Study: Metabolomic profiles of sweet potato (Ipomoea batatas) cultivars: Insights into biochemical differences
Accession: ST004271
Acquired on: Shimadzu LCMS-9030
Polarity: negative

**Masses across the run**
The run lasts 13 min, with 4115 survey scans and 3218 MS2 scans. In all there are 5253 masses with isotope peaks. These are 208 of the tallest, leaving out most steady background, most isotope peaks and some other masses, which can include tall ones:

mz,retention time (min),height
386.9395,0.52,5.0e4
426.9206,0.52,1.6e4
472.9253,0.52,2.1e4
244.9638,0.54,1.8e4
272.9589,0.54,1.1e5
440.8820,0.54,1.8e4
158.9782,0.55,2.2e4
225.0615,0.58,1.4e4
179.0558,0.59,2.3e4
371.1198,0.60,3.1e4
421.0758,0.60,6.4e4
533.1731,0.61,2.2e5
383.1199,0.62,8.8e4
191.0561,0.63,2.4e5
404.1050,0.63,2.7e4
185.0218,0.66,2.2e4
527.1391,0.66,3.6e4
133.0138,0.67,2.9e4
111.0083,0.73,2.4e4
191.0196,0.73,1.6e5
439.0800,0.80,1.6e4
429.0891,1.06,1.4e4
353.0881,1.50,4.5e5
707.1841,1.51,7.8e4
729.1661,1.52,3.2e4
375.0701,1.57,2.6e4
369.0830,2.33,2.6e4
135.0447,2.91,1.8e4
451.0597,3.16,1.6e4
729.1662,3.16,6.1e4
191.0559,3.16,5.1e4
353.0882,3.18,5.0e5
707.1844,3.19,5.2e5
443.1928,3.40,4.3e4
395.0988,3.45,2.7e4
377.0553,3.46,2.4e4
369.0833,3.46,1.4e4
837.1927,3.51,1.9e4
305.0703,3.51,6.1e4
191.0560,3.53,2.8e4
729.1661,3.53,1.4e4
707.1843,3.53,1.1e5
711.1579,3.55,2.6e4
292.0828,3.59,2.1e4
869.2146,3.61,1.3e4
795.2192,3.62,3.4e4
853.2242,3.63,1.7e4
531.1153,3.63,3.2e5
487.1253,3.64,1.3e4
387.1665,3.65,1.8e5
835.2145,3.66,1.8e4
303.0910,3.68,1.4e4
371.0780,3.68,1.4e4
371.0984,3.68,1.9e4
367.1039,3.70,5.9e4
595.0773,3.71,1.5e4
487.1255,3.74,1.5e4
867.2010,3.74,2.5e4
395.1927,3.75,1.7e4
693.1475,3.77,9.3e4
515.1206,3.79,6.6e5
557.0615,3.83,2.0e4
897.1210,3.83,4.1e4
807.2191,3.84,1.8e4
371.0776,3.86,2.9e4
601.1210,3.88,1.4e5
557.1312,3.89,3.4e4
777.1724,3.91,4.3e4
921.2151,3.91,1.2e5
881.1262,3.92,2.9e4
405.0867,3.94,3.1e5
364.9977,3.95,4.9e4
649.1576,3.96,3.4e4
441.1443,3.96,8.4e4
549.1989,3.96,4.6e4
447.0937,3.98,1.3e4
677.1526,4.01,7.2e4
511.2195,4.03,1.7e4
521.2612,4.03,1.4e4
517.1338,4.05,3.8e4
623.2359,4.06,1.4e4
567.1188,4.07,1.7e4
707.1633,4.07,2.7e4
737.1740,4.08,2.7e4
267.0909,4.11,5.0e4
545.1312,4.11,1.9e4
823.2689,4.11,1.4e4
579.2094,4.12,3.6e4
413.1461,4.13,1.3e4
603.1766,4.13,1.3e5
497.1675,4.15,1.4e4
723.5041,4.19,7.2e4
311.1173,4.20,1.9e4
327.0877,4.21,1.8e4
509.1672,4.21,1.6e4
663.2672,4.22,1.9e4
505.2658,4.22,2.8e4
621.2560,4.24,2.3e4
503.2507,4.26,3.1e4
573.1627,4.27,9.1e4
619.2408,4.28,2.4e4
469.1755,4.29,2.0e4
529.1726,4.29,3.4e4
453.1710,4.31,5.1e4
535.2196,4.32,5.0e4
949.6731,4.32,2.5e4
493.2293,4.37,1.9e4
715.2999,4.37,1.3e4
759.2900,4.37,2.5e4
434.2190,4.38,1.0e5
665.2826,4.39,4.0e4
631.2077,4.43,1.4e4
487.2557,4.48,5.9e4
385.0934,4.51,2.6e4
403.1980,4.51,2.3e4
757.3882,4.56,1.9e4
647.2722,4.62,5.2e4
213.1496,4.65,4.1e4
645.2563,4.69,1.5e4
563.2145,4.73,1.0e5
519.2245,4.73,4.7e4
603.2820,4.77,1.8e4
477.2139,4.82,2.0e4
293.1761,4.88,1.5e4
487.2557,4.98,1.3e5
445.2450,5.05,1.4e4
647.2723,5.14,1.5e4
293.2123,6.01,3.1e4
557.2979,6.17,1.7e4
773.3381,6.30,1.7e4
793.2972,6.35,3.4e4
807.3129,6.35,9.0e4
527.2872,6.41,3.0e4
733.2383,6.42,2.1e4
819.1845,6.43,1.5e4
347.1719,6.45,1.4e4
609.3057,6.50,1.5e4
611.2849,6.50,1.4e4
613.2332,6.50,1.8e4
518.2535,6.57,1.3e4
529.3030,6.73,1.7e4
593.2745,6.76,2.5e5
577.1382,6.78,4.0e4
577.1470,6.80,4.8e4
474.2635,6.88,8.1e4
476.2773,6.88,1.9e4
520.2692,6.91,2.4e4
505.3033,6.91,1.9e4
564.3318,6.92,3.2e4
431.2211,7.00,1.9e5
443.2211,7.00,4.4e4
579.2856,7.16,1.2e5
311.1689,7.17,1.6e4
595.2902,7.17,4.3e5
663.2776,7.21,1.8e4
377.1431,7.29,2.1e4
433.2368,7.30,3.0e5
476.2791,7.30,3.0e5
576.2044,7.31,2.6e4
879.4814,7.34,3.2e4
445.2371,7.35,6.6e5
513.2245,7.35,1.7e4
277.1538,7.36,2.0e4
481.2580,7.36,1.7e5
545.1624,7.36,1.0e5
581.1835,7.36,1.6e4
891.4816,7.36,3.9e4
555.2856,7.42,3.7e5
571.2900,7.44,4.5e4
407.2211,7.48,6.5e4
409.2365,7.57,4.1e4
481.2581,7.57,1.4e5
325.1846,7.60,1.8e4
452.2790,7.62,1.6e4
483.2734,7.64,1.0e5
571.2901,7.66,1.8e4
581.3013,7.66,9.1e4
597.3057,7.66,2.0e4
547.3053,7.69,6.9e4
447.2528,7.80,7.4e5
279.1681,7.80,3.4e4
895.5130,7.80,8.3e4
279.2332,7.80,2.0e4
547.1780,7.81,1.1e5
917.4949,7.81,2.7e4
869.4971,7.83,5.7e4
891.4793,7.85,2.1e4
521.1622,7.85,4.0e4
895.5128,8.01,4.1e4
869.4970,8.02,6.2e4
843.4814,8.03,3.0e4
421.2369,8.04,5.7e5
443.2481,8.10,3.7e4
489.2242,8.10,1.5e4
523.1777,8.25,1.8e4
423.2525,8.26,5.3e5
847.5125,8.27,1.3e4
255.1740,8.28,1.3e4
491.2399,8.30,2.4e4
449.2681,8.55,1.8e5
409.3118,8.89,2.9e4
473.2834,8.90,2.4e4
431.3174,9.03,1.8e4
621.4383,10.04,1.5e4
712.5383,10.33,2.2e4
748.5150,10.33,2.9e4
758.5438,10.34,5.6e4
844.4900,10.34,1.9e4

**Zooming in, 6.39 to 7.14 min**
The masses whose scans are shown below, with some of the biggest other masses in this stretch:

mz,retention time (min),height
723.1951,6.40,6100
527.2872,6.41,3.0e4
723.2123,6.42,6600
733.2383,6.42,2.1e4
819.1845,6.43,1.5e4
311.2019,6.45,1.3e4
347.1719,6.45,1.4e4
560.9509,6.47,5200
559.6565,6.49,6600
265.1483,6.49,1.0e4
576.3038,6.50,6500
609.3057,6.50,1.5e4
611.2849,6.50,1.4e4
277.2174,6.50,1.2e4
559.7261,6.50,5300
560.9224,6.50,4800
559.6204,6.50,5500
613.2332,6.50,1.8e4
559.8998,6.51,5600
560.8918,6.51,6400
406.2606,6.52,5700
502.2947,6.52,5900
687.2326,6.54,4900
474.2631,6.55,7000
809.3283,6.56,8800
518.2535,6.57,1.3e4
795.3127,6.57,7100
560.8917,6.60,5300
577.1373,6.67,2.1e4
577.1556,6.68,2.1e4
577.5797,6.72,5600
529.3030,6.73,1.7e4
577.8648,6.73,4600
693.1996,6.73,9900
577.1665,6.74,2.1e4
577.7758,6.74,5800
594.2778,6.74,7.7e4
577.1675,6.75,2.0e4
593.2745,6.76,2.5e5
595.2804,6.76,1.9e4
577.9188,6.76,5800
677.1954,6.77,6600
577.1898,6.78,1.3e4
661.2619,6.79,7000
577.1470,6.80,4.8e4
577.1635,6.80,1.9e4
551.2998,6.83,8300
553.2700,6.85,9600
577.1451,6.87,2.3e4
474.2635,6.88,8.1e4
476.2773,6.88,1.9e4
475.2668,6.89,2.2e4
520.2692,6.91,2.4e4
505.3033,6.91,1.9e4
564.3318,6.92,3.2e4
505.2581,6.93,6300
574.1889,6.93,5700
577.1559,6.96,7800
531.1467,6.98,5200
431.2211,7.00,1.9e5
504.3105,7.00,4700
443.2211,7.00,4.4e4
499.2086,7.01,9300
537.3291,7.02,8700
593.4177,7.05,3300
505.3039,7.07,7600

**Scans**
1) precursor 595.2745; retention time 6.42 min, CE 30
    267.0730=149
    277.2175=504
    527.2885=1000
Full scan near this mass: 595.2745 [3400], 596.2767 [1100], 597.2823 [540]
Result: Ion formula probably C28H44NaO12-. This ion alone may not settle the call.

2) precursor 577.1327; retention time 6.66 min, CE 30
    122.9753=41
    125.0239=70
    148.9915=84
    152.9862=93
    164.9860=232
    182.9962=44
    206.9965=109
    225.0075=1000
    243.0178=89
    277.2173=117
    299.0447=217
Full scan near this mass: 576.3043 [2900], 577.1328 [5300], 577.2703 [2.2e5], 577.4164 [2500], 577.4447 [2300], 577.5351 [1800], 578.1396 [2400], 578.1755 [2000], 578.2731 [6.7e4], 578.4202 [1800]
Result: Ranked ion formulas (unconfirmed): C26H29N2O9S2-, score 0.29. The spectrum may be mixed.

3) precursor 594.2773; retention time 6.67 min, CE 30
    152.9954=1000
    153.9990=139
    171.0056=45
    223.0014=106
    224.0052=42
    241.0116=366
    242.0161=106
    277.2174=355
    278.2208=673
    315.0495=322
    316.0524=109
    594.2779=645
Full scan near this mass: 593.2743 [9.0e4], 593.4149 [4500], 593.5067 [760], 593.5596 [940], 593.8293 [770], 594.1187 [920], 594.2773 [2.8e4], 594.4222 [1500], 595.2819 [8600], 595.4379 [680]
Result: Composition C27H46O12P-; not identified further. (p = 0.98) Class: Glycerophospholipids. What was isolated is the M+1 isotope of that ion.

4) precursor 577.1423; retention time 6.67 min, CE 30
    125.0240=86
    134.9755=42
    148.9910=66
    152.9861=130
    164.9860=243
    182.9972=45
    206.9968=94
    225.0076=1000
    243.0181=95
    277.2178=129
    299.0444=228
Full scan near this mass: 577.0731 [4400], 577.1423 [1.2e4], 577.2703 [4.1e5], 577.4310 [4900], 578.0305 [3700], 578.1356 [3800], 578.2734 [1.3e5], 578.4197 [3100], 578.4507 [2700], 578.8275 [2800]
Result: Ranked ion formulas (unconfirmed): C24H33O12S2-, score 0.85. If right, neutral C24H34O12S2, [M-H]-. Assuming C24H33O12S2-: fragment formulas: 299.0444 C9H15O9S-, 277.2178 C18H29O2-, 243.0181 C6H11O8S-, 225.0076 C6H9O7S-, 206.9968 C6H7O6S-, 182.9972 C4H7O6S-, 164.9860 C4H5O5S-, 152.9861 C3H5O5S-, 148.9910 C4H5O4S-, 134.9755 C3H3O4S-, 125.0240 C6H5O3-. The spectrum may be mixed.

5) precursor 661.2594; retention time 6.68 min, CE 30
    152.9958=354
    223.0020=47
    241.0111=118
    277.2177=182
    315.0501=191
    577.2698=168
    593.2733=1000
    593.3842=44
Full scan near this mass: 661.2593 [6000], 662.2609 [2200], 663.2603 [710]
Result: Tentatively the lipid LPI 18:3 (C27H47O12P, [M-H+HCOONa]-). This ion alone may not settle the call. (p = 0.59).
Fragment ions: m/z 277.2177 C18H29O2- | m/z 315.0501 C16H11O7- | m/z 593.2733 C27H46O12P- loss of CHNaO2

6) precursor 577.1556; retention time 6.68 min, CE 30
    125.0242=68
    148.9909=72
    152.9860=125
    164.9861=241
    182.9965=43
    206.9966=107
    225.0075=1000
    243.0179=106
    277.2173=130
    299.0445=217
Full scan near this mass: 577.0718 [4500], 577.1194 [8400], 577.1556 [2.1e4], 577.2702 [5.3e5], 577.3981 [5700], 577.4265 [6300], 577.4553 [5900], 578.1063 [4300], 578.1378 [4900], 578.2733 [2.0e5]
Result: Ranked ion formulas (unconfirmed): C31H29O9S-, score 0.24. Low-mass fragments fit 125.0242 C6H5O3-. The spectrum may be mixed.

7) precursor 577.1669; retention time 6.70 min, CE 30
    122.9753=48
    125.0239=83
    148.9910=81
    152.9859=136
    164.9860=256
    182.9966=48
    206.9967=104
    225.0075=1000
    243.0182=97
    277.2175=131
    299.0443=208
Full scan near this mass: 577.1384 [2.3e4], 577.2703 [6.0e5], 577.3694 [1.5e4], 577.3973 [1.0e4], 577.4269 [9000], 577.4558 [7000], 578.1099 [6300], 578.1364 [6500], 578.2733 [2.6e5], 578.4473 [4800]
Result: Ranked ion formulas (unconfirmed): C19H34N2O16P-, score 0.42. The spectrum may be mixed.

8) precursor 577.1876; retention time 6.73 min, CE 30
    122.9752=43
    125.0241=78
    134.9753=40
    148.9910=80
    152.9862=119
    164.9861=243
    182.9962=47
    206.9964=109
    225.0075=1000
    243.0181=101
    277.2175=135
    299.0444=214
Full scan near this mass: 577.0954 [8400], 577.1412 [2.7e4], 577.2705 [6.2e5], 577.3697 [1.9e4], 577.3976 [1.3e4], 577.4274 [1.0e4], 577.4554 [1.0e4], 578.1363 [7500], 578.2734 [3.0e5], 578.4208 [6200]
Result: Ranked ion formulas (unconfirmed): C27H33N2O10S-, score 0.09. The spectrum may be mixed.

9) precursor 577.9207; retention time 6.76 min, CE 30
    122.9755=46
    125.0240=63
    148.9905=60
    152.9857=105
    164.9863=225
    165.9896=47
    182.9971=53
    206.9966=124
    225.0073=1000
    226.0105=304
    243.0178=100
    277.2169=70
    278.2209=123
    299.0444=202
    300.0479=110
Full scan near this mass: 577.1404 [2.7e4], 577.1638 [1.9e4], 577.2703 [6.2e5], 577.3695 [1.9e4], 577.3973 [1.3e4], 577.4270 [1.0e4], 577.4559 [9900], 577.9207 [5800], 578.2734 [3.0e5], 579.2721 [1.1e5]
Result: Reads as multiply charged ion. This ion alone may not settle the call. (p = 0.90) The spectrum may be mixed.

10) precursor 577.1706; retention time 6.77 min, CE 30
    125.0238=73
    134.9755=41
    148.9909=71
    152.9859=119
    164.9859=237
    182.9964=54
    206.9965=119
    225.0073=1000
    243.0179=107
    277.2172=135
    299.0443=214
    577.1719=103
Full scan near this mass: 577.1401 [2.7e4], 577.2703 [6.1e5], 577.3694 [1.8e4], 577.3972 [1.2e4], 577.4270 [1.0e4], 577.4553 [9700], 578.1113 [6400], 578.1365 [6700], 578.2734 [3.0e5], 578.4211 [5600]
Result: Ranked ion formulas (unconfirmed): C18H35N4O13P2-, score 0.13. The spectrum may be mixed.

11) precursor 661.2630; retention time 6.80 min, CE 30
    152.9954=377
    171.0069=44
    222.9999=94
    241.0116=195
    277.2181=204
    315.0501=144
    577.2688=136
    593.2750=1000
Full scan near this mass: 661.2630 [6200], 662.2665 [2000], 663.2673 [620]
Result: Composition C28H47NaO14P-; not identified further. This ion alone may not settle the call.

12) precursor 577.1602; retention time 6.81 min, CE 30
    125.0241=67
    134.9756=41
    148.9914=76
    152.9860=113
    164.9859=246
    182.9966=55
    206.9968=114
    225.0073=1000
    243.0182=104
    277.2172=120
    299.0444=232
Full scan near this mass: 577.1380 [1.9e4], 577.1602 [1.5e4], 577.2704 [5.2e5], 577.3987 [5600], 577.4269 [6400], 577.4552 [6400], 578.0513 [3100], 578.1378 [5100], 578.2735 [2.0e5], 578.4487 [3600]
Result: Ranked ion formulas (unconfirmed): C24H33O14S-, score 0.95. If right, neutral C24H34O14S, [M-H]-. Assuming C24H33O14S-: assigned ions: 299.0444 C9H15O9S-, 277.2172 C18H29O2-, 243.0182 C6H11O8S-, 225.0073 C6H9O7S-, 206.9968 C6H7O6S-, 182.9966 C4H7O6S-, 164.9859 C4H5O5S-, 152.9860 C3H5O5S-, 148.9914 C4H5O4S-, 134.9756 C3H3O4S-, 125.0241 C6H5O3-. The spectrum may be mixed.

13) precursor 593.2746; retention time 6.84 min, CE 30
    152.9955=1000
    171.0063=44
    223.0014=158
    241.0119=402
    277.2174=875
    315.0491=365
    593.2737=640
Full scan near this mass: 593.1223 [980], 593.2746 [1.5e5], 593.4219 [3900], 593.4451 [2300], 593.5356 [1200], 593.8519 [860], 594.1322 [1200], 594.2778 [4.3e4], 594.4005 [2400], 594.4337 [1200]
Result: Appears at about the same time as scan 5, and the two masses fit one molecule, C27H47O12P, as [M-H+HCOONa]- there and [M-H]- here. Fragments are those of a lysophosphatidylinositol. Mass fits LPI 18:3, C27H47O12P, as [M-H]-.
Fragment ions: m/z 152.9955 C3H6O5P- | m/z 171.0063 C3H8O6P- | m/z 223.0014 C6H8O7P- | m/z 241.0119 C6H10O8P- | m/z 277.2174 C18H29O2- | m/z 593.2737 C27H46O12P- (precursor)

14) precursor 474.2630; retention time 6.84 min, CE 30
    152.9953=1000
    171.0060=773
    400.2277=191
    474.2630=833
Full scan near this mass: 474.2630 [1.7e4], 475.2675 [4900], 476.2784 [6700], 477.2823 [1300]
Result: Ion formula probably C23H41NO7P-. (p = 0.78). Class: Glycerophospholipids.
Fragment ions: m/z 152.9953 C3H6O5P- | m/z 171.0060 C3H8O6P- | m/z 474.2630 C23H41NO7P- (precursor)

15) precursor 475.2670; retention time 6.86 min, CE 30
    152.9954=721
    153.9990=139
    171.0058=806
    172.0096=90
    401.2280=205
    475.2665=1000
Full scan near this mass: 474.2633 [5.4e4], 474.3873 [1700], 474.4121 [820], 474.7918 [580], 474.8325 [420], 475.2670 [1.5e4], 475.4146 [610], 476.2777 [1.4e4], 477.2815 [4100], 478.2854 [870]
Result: Ion formula probably C23H41NO7P-. (p = 0.76) Class: Glycerophospholipids. What was isolated is the M+1 isotope of that ion.

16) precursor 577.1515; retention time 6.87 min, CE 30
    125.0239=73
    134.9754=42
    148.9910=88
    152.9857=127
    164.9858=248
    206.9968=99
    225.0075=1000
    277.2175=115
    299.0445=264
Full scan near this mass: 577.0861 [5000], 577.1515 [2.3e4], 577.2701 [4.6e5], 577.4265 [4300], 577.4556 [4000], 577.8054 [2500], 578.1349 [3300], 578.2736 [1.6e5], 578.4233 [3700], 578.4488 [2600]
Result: Ranked ion formulas (unconfirmed): C31H29O9S-, score 0.10. The spectrum may be mixed.

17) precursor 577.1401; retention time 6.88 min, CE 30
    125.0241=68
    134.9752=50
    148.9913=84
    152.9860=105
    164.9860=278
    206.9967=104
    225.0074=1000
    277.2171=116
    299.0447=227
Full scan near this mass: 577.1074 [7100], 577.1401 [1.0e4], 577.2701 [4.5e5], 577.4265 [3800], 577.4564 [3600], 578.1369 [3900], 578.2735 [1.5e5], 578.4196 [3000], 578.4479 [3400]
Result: Ranked ion formulas (unconfirmed): C27H29O12S-, score 0.74. If right, neutral C27H30O12S, [M-H]-. Assuming C27H29O12S-: fragments: 299.0447 C9H15O9S-, 225.0074 C6H9O7S-, 206.9967 C6H7O6S-, 164.9860 C4H5O5S-, 152.9860 C3H5O5S-, 148.9913 C4H5O4S-, 134.9752 C3H3O4S-, 125.0241 C6H5O3-. The spectrum may be mixed.

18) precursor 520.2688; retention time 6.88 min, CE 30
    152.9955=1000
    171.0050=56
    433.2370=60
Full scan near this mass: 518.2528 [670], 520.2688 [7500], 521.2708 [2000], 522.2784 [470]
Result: Composition C24H43NO9P-; not identified further. (p = 1.00). Class: Glycerophospholipids.
Fragment ions: m/z 152.9955 C3H6O5P- | m/z 433.2370 C21H38O7P- loss of C3H5NO2

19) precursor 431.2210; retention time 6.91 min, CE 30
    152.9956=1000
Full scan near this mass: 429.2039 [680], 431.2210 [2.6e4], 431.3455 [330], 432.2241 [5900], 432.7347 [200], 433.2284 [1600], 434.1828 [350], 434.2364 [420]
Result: Likely formula C21H37O7P ([M-H]-, ion C21H36O7P-). (p = 0.99). Class: Glycerophospholipids.
Fragment ions: m/z 152.9956 C3H6O5P-

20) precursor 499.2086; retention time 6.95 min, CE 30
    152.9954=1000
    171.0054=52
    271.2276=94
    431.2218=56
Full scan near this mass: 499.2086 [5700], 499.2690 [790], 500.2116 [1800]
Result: Elutes with scan 19, and the two masses fit one molecule, C21H37O7P, as [M-H]- there and [M-H+HCOONa]- here. Likely the lipid LPA 18:3 (C21H37O7P, [M-H+HCOONa]-). This ion alone may not settle the call. (p = 0.75).
Fragment ions: m/z 271.2276 C16H31O3- | m/z 431.2218 C21H36O7P- loss of CHNaO2

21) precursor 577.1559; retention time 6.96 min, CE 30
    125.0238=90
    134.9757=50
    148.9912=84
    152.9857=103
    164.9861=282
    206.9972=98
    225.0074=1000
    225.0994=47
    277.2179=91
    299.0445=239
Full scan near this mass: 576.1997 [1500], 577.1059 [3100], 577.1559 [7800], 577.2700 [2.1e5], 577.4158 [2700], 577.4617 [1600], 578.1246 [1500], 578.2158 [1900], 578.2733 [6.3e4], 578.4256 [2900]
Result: Ranked ion formulas (unconfirmed): C21H30N4O13P-, score 0.10. The spectrum may be mixed.

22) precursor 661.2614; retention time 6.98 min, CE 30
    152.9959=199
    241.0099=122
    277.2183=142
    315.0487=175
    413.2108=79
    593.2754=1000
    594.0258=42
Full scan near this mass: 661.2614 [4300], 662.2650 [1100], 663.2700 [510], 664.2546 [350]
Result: Elutes with scan 13, and together they fit one molecule, C27H47O12P, as [M-H]- there and [M-H+HCOONa]- here. The ion is then C28H47NaO14P-.

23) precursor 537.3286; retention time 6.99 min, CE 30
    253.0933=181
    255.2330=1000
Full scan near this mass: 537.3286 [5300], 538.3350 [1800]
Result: Tentatively the lipid MGMG 16:0 (C25H48O9, [M+HCOO]-). (p = 0.68).
Fragment ions: m/z 253.0933 C9H17O8- | m/z 255.2330 C16H31O2-

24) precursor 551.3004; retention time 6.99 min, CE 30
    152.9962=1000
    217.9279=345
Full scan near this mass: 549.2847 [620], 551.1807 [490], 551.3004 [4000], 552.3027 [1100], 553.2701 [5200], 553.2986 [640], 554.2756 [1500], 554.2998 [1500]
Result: Ion formula probably C26H48O10P-. This ion alone may not settle the call. (p = 0.63).
Fragment ions: m/z 152.9962 C3H6O5P-

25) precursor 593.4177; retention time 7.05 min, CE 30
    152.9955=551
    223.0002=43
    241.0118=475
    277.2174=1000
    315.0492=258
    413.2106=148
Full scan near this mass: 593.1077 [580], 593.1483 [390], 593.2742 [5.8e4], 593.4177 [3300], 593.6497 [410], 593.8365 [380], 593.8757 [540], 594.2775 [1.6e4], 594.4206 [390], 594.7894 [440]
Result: Ranked ion formulas (unconfirmed): C31H62O8P-, score 0.82. If right, neutral C31H63O8P, [M-H]-. Assuming C31H62O8P-: fragments: 277.2174 C18H29O2-, 241.0118 C6H10O8P-, 223.0002 C6H8O7P-, 152.9955 C3H6O5P-. The spectrum may be mixed.

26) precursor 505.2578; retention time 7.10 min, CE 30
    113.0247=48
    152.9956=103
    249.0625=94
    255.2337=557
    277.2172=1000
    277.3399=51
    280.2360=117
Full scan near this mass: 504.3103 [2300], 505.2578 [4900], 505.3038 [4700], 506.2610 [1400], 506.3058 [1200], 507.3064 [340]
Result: Tentatively the lipid LPG 18:3 (C24H43O9P, [M-H]-). (p = 0.51).
Fragment ions: m/z 113.0247 C5H5O3- | m/z 152.9956 C3H6O5P- | m/z 255.2337 C16H31O2- | m/z 277.2172 C18H29O2-

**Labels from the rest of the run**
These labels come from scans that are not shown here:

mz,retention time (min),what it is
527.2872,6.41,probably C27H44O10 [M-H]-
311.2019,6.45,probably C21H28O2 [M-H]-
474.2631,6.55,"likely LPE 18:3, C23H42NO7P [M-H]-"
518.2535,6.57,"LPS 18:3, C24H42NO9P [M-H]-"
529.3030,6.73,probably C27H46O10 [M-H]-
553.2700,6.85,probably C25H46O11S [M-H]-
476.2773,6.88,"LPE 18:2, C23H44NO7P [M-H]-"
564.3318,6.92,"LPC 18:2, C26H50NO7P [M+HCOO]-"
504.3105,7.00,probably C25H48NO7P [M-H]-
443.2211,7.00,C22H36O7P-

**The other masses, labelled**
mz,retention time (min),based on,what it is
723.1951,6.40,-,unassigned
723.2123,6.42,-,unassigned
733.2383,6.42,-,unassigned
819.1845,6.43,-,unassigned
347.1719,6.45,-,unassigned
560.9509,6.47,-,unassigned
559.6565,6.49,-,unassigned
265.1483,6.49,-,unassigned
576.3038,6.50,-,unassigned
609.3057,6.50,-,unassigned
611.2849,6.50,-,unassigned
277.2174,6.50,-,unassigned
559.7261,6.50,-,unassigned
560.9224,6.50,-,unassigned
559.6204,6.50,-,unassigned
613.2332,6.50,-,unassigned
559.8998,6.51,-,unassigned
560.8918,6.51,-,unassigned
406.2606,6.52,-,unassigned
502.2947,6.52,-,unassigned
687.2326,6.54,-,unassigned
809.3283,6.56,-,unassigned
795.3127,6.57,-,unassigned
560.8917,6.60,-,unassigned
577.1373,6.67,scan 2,unassigned
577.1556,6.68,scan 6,unassigned
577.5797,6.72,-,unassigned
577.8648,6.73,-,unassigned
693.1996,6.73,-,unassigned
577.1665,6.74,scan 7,unassigned
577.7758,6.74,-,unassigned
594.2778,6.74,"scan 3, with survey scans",probably an isotope peak of 593.2745
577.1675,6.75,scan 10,unassigned
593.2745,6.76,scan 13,"LPI 18:3, C27H47O12P [M-H]-"
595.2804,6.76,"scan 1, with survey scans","probably an isotope peak of 593.2745, and not the ion that its scan alone suggests"
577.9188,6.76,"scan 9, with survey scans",probably an isotope peak of 577.4271
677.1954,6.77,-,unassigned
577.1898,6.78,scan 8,unassigned
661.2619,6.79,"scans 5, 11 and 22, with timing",probably [M-H+HCOONa]- of the molecule that gives 593.2745 (LPI 18:3)
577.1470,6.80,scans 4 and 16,unassigned
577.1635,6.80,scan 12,unassigned
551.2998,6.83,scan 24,tentatively C26H48O10P-
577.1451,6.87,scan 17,unassigned
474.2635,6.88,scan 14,tentatively C23H41NO7P-
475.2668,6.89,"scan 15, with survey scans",probably an isotope peak of 474.2635
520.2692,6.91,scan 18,C24H43NO9P-
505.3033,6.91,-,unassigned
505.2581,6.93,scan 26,"tentatively LPG 18:3, C24H43O9P [M-H]-"
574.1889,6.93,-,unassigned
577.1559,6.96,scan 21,unassigned
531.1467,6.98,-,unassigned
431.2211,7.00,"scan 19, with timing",probably [M-H]- of the molecule that gives 499.2086 (likely LPA 18:3)
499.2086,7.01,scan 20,"likely LPA 18:3, C21H37O7P [M-H+HCOONa]-"
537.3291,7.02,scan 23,"tentatively MGMG 16:0, C25H48O9 [M+HCOO]-"
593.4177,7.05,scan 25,unassigned
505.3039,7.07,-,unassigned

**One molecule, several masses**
- At 6.76 min, 2 masses probably come from one molecule, LPI 18:3 (C27H47O12P): 593.2745 [M-H]- and 661.2619 [M-H+HCOONa]-.
- At 7.01 min, 2 masses probably come from one molecule, likely LPA 18:3 (C21H37O7P): 499.2086 [M-H+HCOONa]- and 431.2211 [M-H]-.